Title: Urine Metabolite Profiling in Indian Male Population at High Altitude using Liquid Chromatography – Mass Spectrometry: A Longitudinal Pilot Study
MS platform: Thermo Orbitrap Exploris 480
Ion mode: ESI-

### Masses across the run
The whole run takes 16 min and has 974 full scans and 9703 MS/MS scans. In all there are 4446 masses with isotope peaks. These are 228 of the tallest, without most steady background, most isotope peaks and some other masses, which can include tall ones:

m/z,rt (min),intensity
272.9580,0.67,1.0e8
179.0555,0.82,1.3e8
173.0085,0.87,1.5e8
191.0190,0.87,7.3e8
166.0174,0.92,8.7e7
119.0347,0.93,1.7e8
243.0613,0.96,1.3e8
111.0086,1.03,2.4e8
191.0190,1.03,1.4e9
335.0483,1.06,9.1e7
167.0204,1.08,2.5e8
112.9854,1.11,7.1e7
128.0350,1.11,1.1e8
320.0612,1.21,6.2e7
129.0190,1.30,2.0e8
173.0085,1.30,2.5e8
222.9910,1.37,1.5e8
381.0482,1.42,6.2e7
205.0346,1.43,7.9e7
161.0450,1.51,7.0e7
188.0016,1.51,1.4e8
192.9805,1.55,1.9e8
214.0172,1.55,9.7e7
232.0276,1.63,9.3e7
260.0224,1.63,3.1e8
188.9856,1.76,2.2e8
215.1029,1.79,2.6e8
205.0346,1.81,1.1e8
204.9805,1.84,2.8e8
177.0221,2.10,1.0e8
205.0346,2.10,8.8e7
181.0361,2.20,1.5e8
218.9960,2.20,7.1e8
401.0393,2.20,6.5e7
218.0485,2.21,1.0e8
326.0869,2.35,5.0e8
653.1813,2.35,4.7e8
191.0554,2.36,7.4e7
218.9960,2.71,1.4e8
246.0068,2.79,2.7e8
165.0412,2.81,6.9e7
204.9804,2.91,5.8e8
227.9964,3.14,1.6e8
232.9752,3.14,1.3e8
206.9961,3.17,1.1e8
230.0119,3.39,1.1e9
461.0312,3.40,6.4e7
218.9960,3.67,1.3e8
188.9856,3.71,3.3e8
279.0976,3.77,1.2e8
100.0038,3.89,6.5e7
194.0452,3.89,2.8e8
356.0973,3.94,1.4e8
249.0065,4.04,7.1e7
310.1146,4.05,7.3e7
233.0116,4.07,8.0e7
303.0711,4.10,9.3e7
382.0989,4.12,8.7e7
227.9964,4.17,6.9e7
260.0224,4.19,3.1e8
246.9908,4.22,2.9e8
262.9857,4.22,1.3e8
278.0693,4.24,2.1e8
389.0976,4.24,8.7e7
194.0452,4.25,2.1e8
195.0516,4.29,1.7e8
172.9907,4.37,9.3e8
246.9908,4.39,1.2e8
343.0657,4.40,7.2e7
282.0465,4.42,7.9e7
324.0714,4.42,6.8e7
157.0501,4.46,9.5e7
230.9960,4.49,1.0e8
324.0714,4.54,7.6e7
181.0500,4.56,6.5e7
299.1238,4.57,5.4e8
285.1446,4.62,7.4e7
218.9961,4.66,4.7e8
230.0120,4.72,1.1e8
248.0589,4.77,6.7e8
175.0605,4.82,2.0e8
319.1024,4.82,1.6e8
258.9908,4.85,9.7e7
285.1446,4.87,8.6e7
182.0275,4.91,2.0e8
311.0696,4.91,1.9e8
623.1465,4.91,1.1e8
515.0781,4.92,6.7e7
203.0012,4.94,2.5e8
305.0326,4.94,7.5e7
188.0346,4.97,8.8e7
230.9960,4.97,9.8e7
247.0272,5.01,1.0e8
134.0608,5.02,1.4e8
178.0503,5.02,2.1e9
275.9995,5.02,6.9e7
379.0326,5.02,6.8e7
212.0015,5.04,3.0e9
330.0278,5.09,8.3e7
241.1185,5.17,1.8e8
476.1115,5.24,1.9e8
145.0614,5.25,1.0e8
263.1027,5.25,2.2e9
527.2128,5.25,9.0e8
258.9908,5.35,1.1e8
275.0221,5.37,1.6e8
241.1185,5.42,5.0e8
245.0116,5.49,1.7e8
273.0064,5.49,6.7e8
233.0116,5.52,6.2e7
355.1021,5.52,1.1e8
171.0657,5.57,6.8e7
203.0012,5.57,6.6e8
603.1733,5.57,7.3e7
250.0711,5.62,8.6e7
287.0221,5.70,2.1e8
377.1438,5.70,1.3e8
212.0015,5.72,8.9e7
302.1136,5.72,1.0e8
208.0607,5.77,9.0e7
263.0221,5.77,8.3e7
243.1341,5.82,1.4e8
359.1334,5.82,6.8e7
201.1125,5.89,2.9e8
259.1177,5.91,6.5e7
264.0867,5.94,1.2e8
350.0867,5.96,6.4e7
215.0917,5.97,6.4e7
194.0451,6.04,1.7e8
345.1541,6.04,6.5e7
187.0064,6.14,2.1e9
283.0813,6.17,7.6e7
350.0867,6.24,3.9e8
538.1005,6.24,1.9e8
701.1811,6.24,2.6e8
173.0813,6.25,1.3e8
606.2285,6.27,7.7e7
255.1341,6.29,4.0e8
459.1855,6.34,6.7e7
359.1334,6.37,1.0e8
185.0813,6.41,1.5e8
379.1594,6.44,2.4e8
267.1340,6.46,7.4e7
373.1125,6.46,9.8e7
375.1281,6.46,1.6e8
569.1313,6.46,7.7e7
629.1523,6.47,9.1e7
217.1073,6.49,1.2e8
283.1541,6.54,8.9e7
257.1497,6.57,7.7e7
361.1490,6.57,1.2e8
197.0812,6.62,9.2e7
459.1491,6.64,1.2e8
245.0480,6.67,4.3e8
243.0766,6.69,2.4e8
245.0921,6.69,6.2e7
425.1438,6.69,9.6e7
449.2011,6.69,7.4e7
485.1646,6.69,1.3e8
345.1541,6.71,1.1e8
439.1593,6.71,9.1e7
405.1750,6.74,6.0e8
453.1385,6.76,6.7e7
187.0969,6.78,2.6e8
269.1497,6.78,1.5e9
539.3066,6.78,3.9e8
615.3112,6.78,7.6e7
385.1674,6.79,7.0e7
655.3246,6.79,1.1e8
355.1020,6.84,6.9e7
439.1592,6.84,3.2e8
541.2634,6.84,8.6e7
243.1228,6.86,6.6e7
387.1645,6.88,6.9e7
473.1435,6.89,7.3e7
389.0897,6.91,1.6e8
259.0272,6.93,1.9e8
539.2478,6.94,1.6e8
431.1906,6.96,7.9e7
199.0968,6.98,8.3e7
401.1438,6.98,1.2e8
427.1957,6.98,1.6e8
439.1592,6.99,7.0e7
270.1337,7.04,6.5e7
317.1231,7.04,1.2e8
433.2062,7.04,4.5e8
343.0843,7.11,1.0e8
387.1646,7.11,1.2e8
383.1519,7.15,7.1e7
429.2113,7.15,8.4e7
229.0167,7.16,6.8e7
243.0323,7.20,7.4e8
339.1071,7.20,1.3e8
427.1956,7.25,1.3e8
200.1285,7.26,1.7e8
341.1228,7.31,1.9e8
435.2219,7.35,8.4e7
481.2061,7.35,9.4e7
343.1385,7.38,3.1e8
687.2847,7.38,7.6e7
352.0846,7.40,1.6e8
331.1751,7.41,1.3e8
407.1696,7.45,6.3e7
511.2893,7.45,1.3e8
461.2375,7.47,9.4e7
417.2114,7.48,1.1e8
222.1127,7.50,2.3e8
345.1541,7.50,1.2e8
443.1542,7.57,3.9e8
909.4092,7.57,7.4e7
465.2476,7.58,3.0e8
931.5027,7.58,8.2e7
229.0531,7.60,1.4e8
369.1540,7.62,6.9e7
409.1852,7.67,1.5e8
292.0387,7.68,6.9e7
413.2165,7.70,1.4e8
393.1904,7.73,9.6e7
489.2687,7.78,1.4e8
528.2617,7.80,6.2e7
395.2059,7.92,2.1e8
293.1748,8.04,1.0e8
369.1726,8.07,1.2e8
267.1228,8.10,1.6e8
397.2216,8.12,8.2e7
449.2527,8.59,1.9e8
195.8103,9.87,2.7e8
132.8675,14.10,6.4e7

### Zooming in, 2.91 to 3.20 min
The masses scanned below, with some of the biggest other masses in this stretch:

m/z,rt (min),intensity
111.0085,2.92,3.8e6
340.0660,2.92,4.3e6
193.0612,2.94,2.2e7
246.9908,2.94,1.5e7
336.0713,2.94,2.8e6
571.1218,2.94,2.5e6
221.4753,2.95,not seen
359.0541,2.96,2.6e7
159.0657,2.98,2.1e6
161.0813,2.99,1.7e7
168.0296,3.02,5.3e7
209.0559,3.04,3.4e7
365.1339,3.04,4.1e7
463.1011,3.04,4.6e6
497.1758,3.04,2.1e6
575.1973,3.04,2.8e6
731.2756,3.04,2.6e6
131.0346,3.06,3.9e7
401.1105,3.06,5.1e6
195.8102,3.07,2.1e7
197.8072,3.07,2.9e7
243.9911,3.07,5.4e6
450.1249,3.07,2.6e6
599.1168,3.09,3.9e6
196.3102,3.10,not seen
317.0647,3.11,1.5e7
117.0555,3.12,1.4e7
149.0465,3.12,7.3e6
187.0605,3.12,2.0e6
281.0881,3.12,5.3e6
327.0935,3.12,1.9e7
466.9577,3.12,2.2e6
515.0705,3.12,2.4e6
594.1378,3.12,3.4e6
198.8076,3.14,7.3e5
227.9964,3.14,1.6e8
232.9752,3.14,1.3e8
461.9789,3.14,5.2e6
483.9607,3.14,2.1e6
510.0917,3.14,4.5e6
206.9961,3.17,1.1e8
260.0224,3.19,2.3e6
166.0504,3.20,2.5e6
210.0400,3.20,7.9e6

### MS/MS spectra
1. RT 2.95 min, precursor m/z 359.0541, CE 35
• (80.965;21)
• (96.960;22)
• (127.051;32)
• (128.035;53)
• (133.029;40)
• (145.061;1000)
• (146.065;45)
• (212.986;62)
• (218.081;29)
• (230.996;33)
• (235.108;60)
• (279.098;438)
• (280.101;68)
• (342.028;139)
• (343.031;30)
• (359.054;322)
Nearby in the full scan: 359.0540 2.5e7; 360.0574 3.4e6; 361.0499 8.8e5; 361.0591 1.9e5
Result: Likely formula C13H16N2O8S ([M-H]-, ion C13H15N2O8S-). Confidence 1.00. Likely class: Carboxylic acids and derivatives.
Ranked candidates for C13H16N2O8S [M-H]-: NC(=O)CCC(NC(=O)Cc1ccc(OS(=O)(=O)O)cc1)C(=O)O (in silico) 16%; NC(=O)CCC(NC(=O)Cc1cccc(OS(=O)(=O)O)c1)C(=O)O (in silico) 4%; none of these 80%
Fragment ions: 359.054 = C13H15N2O8S- precursor; 342.028 = C13H12NO8S- (loss of NH3); 279.098 = C13H15N2O5- (loss of SO3); 235.108 = C12H15N2O3- (loss of CO5S); 212.986 = C8H5O5S- (loss of C5H10N2O3); 145.061 = C5H9N2O3-; 128.035 = C5H6NO3-

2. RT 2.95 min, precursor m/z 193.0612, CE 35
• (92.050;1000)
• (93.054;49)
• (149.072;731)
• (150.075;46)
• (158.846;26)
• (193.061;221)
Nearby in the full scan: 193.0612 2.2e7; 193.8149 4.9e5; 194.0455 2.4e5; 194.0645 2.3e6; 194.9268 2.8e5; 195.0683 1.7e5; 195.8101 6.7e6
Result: Likely formula C9H10N2O3 ([M-H]-, ion C9H9N2O3-). Confidence 0.97.
Fragment ions: 193.061 = C9H9N2O3- precursor; 149.072 = C8H9N2O- (loss of CO2); 92.050 = C6H6N- (loss of C3H3NO3)

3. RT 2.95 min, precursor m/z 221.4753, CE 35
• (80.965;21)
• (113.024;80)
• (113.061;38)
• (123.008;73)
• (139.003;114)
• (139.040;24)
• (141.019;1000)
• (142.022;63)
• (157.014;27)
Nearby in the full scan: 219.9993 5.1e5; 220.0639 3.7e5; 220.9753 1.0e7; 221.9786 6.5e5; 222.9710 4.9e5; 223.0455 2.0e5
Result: Unknown.

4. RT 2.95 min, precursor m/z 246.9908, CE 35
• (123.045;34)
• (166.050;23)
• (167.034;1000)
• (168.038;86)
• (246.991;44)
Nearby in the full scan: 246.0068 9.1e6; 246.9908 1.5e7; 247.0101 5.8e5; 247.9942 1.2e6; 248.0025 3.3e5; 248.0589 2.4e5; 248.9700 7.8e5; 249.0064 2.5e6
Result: Likely vanillic acid sulfateacid lactone, COc1cc(C(=O)O)ccc1OS(=O)(=O)O or a close isomer (C8H8O7S, [M-H]-). Confidence 0.77. Likely class: Benzene and substituted derivatives.
Ranked candidates for C8H8O7S [M-H]-: vanillic acid sulfateacid lactone, COc1cc(C(=O)O)ccc1OS(=O)(=O)O 22%; 4-methoxy-3-(sulfooxy)benzoic acid, COc1ccc(C(=O)O)cc1OS(=O)(=O)O 10%; none of these 68%
Fragment ions: 246.991 = C8H7O7S- precursor; 167.034 = C8H7O4- (loss of SO3)

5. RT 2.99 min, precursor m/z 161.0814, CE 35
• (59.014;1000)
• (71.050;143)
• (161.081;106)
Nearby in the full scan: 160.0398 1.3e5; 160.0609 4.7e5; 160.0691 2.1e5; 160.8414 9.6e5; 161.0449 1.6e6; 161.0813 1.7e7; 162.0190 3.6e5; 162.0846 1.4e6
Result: Likely formula C7H14O4 ([M-H]-, ion C7H13O4-). Confidence 0.94.
Ranked candidates for C7H14O4 [M-H]-: 3,5-dihydroxy-3-methylhexanoic acid, CC(O)CC(C)(O)CC(=O)O 48%; 3,5-dihydroxy-4-methylhexanoic acid, CC(O)C(C)C(O)CC(=O)O 6%; 3,6-dihydroxyheptanoic acid, CC(O)CCC(O)CC(=O)O (in silico) 3%; none of these 43%
Fragment ions: 161.081 = C7H13O4- precursor; 71.050 = C4H7O- (loss of C3H6O3); 59.014 = C2H3O2- (loss of C5H10O2)

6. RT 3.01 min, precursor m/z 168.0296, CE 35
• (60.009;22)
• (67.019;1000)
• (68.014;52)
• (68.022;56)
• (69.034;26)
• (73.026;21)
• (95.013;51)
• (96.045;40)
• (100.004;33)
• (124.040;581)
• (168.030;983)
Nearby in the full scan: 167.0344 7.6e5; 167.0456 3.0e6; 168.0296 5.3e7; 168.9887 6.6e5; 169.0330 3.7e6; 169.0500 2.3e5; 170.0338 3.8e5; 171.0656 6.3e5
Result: Putatively N-(2-furoyl)glycine (C7H7NO4, [M-H]-): O=C(O)CNC(=O)c1ccco1 A positional isomer or stereoisomer could give the same spectrum. Belongs to Organic acids and derivatives > Carboxylic acids and derivatives.
Fragment ions: 168.030 = C7H6NO4- precursor; 124.040 = C6H6NO2- (loss of CO2); 100.004 = C3H2NO3- (loss of C4H4O); 96.045 = C5H6NO- (loss of C2O3); 95.013 = C5H3O2- (*C(=O)c1ccco1); 69.034 = C4H5O- (loss of C3HNO3); 68.014 = C3H2NO- (loss of C4H4O3); 67.019 = C4H3O- (*c1ccco1)

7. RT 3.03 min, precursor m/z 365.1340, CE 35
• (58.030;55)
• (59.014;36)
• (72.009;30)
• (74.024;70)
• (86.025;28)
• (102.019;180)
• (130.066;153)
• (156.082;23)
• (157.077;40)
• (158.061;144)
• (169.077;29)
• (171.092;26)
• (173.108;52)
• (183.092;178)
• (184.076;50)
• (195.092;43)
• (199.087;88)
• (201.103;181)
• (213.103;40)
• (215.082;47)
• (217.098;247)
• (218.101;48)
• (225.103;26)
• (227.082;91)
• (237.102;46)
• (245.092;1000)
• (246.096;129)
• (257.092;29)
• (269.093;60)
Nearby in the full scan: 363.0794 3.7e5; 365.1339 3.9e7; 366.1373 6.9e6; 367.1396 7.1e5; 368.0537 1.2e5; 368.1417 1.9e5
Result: Tentatively Tryptophan 2-C-mannoside, NC(Cc1c(C2OC(CO)C(O)C(O)C2O)[nH]c2ccccc12)C(=O)O or a related isomer (C17H22N2O7, [M-H]-). Confidence 0.68.
Ranked candidates for C17H22N2O7 [M-H]-: Tryptophan 2-C-mannoside, NC(Cc1c(C2OC(CO)C(O)C(O)C2O)[nH]c2ccccc12)C(=O)O 39%; O=C(O)C1Cc2c([nH]c3ccccc23)C(C(O)C(O)C(O)C(O)CO)N1 13%; none of these 48%
Fragment ions: 269.093 = C15H13N2O3-; 245.092 = C13H13N2O3- (loss of C4H8O4); 237.102 = C15H13N2O-; 227.082 = C13H11N2O2- (loss of C4H10O5); 217.098 = C12H13N2O2- (loss of C5H8O5); 215.082 = C12H11N2O2- (loss of C5H10O5); 201.103 = C12H13N2O- (loss of C5H8O6); 199.087 = C12H11N2O- (loss of C5H10O6); 195.092 = C13H11N2- (loss of C4H10O7); 184.076 = C12H10NO- (loss of C5H11NO6); 183.092 = C12H11N2- (loss of C5H10O7); 173.108 = C11H13N2- (loss of C6H8O7); 158.061 = C10H8NO-; 157.077 = C10H9N2-; 130.066 = C9H8N-; 102.019 = C3H4NO3-; 74.024 = C2H4NO2-; 58.030 = C2H4NO-

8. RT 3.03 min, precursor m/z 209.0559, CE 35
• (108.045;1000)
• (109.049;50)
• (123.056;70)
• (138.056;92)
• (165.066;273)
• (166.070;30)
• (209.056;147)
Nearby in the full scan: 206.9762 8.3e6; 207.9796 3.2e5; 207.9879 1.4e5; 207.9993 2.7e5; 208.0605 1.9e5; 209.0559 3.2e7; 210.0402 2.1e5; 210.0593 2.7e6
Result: Likely formula C9H10N2O4 ([M-H]-, ion C9H9N2O4-). Confidence 1.00. Likely class: Carboxylic acids and derivatives.
Fragment ions: 209.056 = C9H9N2O4- precursor; 165.066 = C8H9N2O2- (loss of CO2); 138.056 = C7H8NO2- (loss of C2HNO2); 123.056 = C6H7N2O- (loss of C3H2O3); 108.045 = C6H6NO- (loss of C3H3NO3)

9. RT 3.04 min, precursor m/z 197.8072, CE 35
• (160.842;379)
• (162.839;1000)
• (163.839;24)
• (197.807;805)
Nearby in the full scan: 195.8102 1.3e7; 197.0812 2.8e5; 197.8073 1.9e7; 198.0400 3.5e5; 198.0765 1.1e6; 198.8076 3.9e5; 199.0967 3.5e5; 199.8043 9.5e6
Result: Reads as inorganic or metal-containing ion. Confidence 0.65.

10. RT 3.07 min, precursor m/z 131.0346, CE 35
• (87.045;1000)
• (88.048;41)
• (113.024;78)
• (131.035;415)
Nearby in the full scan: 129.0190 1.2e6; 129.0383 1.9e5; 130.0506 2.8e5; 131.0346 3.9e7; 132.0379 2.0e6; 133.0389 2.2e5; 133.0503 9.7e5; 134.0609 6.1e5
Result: Likely formula C5H8O4 ([M-H]-, ion C5H7O4-). Confidence 1.00. Likely class: Fatty Acyls.
Ranked candidates for C5H8O4 [M-H]-: Methylsuccinic acid, CC(CC(=O)O)C(=O)O 33%; Glutaric acid, O=C(O)CCCC(=O)O 16%; none of these 51%
Fragment ions: 131.035 = C5H7O4- precursor; 113.024 = C5H5O3- (loss of H2O); 87.045 = C4H7O2- (loss of CO2)

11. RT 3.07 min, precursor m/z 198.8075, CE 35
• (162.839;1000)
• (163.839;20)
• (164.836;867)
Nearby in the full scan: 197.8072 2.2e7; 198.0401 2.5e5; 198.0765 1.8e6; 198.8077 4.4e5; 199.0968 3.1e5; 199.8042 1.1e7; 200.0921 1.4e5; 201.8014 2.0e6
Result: Reads as inorganic or metal-containing ion. Confidence 0.80. The spectrum may be mixed.

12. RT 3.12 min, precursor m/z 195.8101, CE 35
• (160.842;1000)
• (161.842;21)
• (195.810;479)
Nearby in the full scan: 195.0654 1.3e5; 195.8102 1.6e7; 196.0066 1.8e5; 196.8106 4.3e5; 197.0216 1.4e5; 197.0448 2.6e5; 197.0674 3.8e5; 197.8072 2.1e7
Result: Reads as inorganic or metal-containing ion. Confidence 0.80.

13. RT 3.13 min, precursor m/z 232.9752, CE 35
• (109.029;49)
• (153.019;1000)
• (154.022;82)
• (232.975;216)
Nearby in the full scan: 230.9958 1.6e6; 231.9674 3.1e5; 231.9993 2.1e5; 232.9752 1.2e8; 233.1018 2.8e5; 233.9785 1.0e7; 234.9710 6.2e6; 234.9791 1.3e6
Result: Likely formula C7H6O7S ([M-H]-, ion C7H5O7S-). Confidence 0.99. Likely class: Organic sulfuric acids and derivatives.
Ranked candidates for C7H6O7S [M-H]-: 3,5-Dihydroxybenzoic acid sulfate, O=C(O)c1cc(O)cc(OS(=O)(=O)O)c1 37%; 4-Hydroxy-3-(sulfooxy)benzoic acid, O=C(O)c1ccc(O)c(OS(=O)(=O)O)c1 5%; O=C(O)c1ccc(OS(=O)(=O)O)c(O)c1 4%; none of these 54%
Fragment ions: 232.975 = C7H5O7S- precursor; 153.019 = C7H5O4- (loss of SO3); 109.029 = C6H5O2- (loss of CO5S)

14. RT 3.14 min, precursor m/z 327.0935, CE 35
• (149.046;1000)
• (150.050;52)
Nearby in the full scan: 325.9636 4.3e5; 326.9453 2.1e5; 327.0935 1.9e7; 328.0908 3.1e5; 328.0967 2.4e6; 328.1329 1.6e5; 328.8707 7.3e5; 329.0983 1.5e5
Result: The ion is C12H15N4O7-. Confidence 0.97.
Fragment ions: 149.046 = C6H5N4O- (loss of C6H10O6)

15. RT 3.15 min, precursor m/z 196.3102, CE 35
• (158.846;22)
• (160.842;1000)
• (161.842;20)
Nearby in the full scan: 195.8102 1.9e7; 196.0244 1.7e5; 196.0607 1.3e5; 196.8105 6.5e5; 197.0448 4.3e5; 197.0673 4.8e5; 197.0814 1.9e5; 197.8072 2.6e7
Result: Reads as inorganic or metal-containing ion. Confidence 0.80.

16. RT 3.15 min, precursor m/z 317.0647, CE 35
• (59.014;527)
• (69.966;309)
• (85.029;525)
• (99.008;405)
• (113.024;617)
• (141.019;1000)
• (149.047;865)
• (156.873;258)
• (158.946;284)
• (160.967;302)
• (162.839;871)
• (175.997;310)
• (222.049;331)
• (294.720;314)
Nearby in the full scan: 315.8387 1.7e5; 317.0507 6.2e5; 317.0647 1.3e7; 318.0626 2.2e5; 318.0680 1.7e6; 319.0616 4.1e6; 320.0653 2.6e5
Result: Comes out with scan 14, and together they fit one molecule, C11H14N4O5, as [M+HCOO]- there and [M+Cl]- here. Going by this scan only: Best ion formula, uncertain: C16H13O7-. A better scan would help confirm this.

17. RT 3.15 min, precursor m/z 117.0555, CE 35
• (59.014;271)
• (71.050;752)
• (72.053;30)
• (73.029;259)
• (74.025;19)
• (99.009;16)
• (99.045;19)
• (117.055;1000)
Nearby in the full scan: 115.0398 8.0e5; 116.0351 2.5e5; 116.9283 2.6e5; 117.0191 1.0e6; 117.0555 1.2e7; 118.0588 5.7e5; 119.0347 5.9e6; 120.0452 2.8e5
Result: The ion is C5H9O3-. Confidence 1.00. Likely class: Fatty Acyls. May be an in-source fragment.
Fragment ions: 117.055 = C5H9O3- precursor; 73.029 = C3H5O2- (loss of C2H4O); 71.050 = C4H7O- (loss of CH2O2); 59.014 = C2H3O2- (loss of C3H6O)

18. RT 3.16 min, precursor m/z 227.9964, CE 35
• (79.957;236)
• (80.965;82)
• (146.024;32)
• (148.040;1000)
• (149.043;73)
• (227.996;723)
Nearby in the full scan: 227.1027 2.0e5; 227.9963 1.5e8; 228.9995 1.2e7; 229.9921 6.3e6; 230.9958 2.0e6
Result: Likely formula C8H7NO5S ([M-H]-, ion C8H6NO5S-). Confidence 1.00.
Ranked candidates for C8H7NO5S [M-H]-: (2-oxo-1,3-dihydroindol-5-yl) hydrogen sulfate, O=C1Cc2cc(OS(=O)(=O)O)ccc2N1 24%; (5-hydroxy-1H-indol-6-yl) hydrogen sulfate, O=S(=O)(O)Oc1cc2[nH]ccc2cc1O 6%; 5,6-dihydroxyindole-1-sulfonic acid, O=S(=O)(O)n1ccc2cc(O)c(O)cc21 5%; none of these 65%
Fragment ions: 227.996 = C8H6NO5S- precursor; 148.040 = C8H6NO2- (loss of SO3); 80.965 = HO3S- (loss of C8H5NO2)

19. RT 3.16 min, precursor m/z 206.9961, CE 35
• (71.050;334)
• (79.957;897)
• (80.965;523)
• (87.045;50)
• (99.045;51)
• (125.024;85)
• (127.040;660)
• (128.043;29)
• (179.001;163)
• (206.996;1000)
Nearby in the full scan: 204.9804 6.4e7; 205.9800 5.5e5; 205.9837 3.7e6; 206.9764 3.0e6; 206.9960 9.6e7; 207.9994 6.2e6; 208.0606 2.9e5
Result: Likely formula C6H8O6S ([M-H]-, ion C6H7O6S-). Confidence 0.99.
Ranked candidates for C6H8O6S [M-H]-: furaneol sulfate, CC1=C(OS(=O)(=O)O)C(=O)C(C)O1 34%; 4.5-Dimethyl-3-hydroxy-2,5-dihydrofuran-2-one sulfate, CC1=C(OS(=O)(=O)O)C(=O)OC1C 5%; none of these 61%
Fragment ions: 206.996 = C6H7O6S- precursor; 179.001 = C5H7O5S- (loss of CO); 127.040 = C6H7O3- (loss of SO3); 125.024 = C6H5O3- (loss of H2O3S); 99.045 = C5H7O2- (loss of CO4S); 87.045 = C4H7O2- (loss of C2O4S); 80.965 = HO3S- (loss of C6H6O3); 71.050 = C4H7O- (loss of C2O5S)

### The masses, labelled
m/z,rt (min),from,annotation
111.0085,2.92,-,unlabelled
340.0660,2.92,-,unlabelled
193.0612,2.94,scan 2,probably C9H10N2O3 [M-H]-
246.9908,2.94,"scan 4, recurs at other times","likely vanillic acid sulfateacid lactone or an isomer, C8H8O7S [M-H]- (perhaps background, or a peak's tail)"
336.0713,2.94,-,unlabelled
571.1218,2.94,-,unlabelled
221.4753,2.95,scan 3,unlabelled
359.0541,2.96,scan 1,probably C13H16N2O8S [M-H]-
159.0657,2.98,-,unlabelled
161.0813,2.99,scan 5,probably C7H14O4 [M-H]-
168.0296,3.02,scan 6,"putatively N-(2-furoyl)glycine, C7H7NO4 [M-H]-"
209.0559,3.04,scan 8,probably C9H10N2O4 [M-H]-
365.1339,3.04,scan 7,"tentatively Tryptophan 2-C-mannoside or an isomer, C17H22N2O7 [M-H]-"
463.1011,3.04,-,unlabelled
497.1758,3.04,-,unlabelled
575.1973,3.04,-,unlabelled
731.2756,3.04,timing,probably [2M-H]- of the molecule that gives 365.1339 (tentatively Tryptophan 2-C-mannoside or an isomer)
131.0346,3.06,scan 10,probably C5H8O4 [M-H]-
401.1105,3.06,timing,probably [M+Cl]- of the molecule that gives 365.1339 (tentatively Tryptophan 2-C-mannoside or an isomer)
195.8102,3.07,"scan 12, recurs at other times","probably an inorganic or metal-containing ion (perhaps background, or a peak's tail)"
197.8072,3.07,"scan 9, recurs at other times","probably an inorganic or metal-containing ion (perhaps background, or a peak's tail)"
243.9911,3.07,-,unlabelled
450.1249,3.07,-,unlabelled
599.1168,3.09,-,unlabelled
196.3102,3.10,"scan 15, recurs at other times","probably an inorganic or metal-containing ion (not in the survey scan, so doubtful) (perhaps background, or a peak's tail)"
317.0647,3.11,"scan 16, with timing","tentatively C16H13O7-, though it may just be [M+Cl]- of the molecule that gives 327.0935 (C11H14N4O5)"
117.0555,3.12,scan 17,C5H9O3-
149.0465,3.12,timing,probably an in-source fragment of the molecule that gives 327.0935 (C11H14N4O5)
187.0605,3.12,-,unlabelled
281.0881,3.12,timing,probably [M-H]- of the molecule that gives 327.0935 (C11H14N4O5)
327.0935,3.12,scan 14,"C12H15N4O7-, which with 281.0881 and 149.0465 fits [M+HCOO]- of C11H14N4O5"
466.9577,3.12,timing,probably [2M-H]- of the molecule that gives 232.9752 (C7H6O7S)
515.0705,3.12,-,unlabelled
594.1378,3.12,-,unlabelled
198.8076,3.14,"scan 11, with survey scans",probably an isotope peak of 197.8072
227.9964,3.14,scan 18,probably C8H7NO5S [M-H]-
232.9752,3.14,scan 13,probably C7H6O7S [M-H]-
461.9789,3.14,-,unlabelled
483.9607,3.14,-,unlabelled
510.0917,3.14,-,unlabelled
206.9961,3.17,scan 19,probably C6H8O6S [M-H]-
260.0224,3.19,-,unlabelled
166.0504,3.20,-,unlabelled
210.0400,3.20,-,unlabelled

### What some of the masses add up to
- At 3.04 min, 3 masses probably come from one molecule, tentatively Tryptophan 2-C-mannoside or an isomer (C17H22N2O7): 365.1339 [M-H]-, 401.1105 [M+Cl]- and 731.2756 [2M-H]-.
- At 3.12 min, 3 masses probably come from one molecule, C11H14N4O5: 327.0935 [M+HCOO]-, 281.0881 [M-H]- and 149.0465 fragment.
- At 3.14 min, 2 masses probably come from one molecule, C7H6O7S: 232.9752 [M-H]- and 466.9577 [2M-H]-.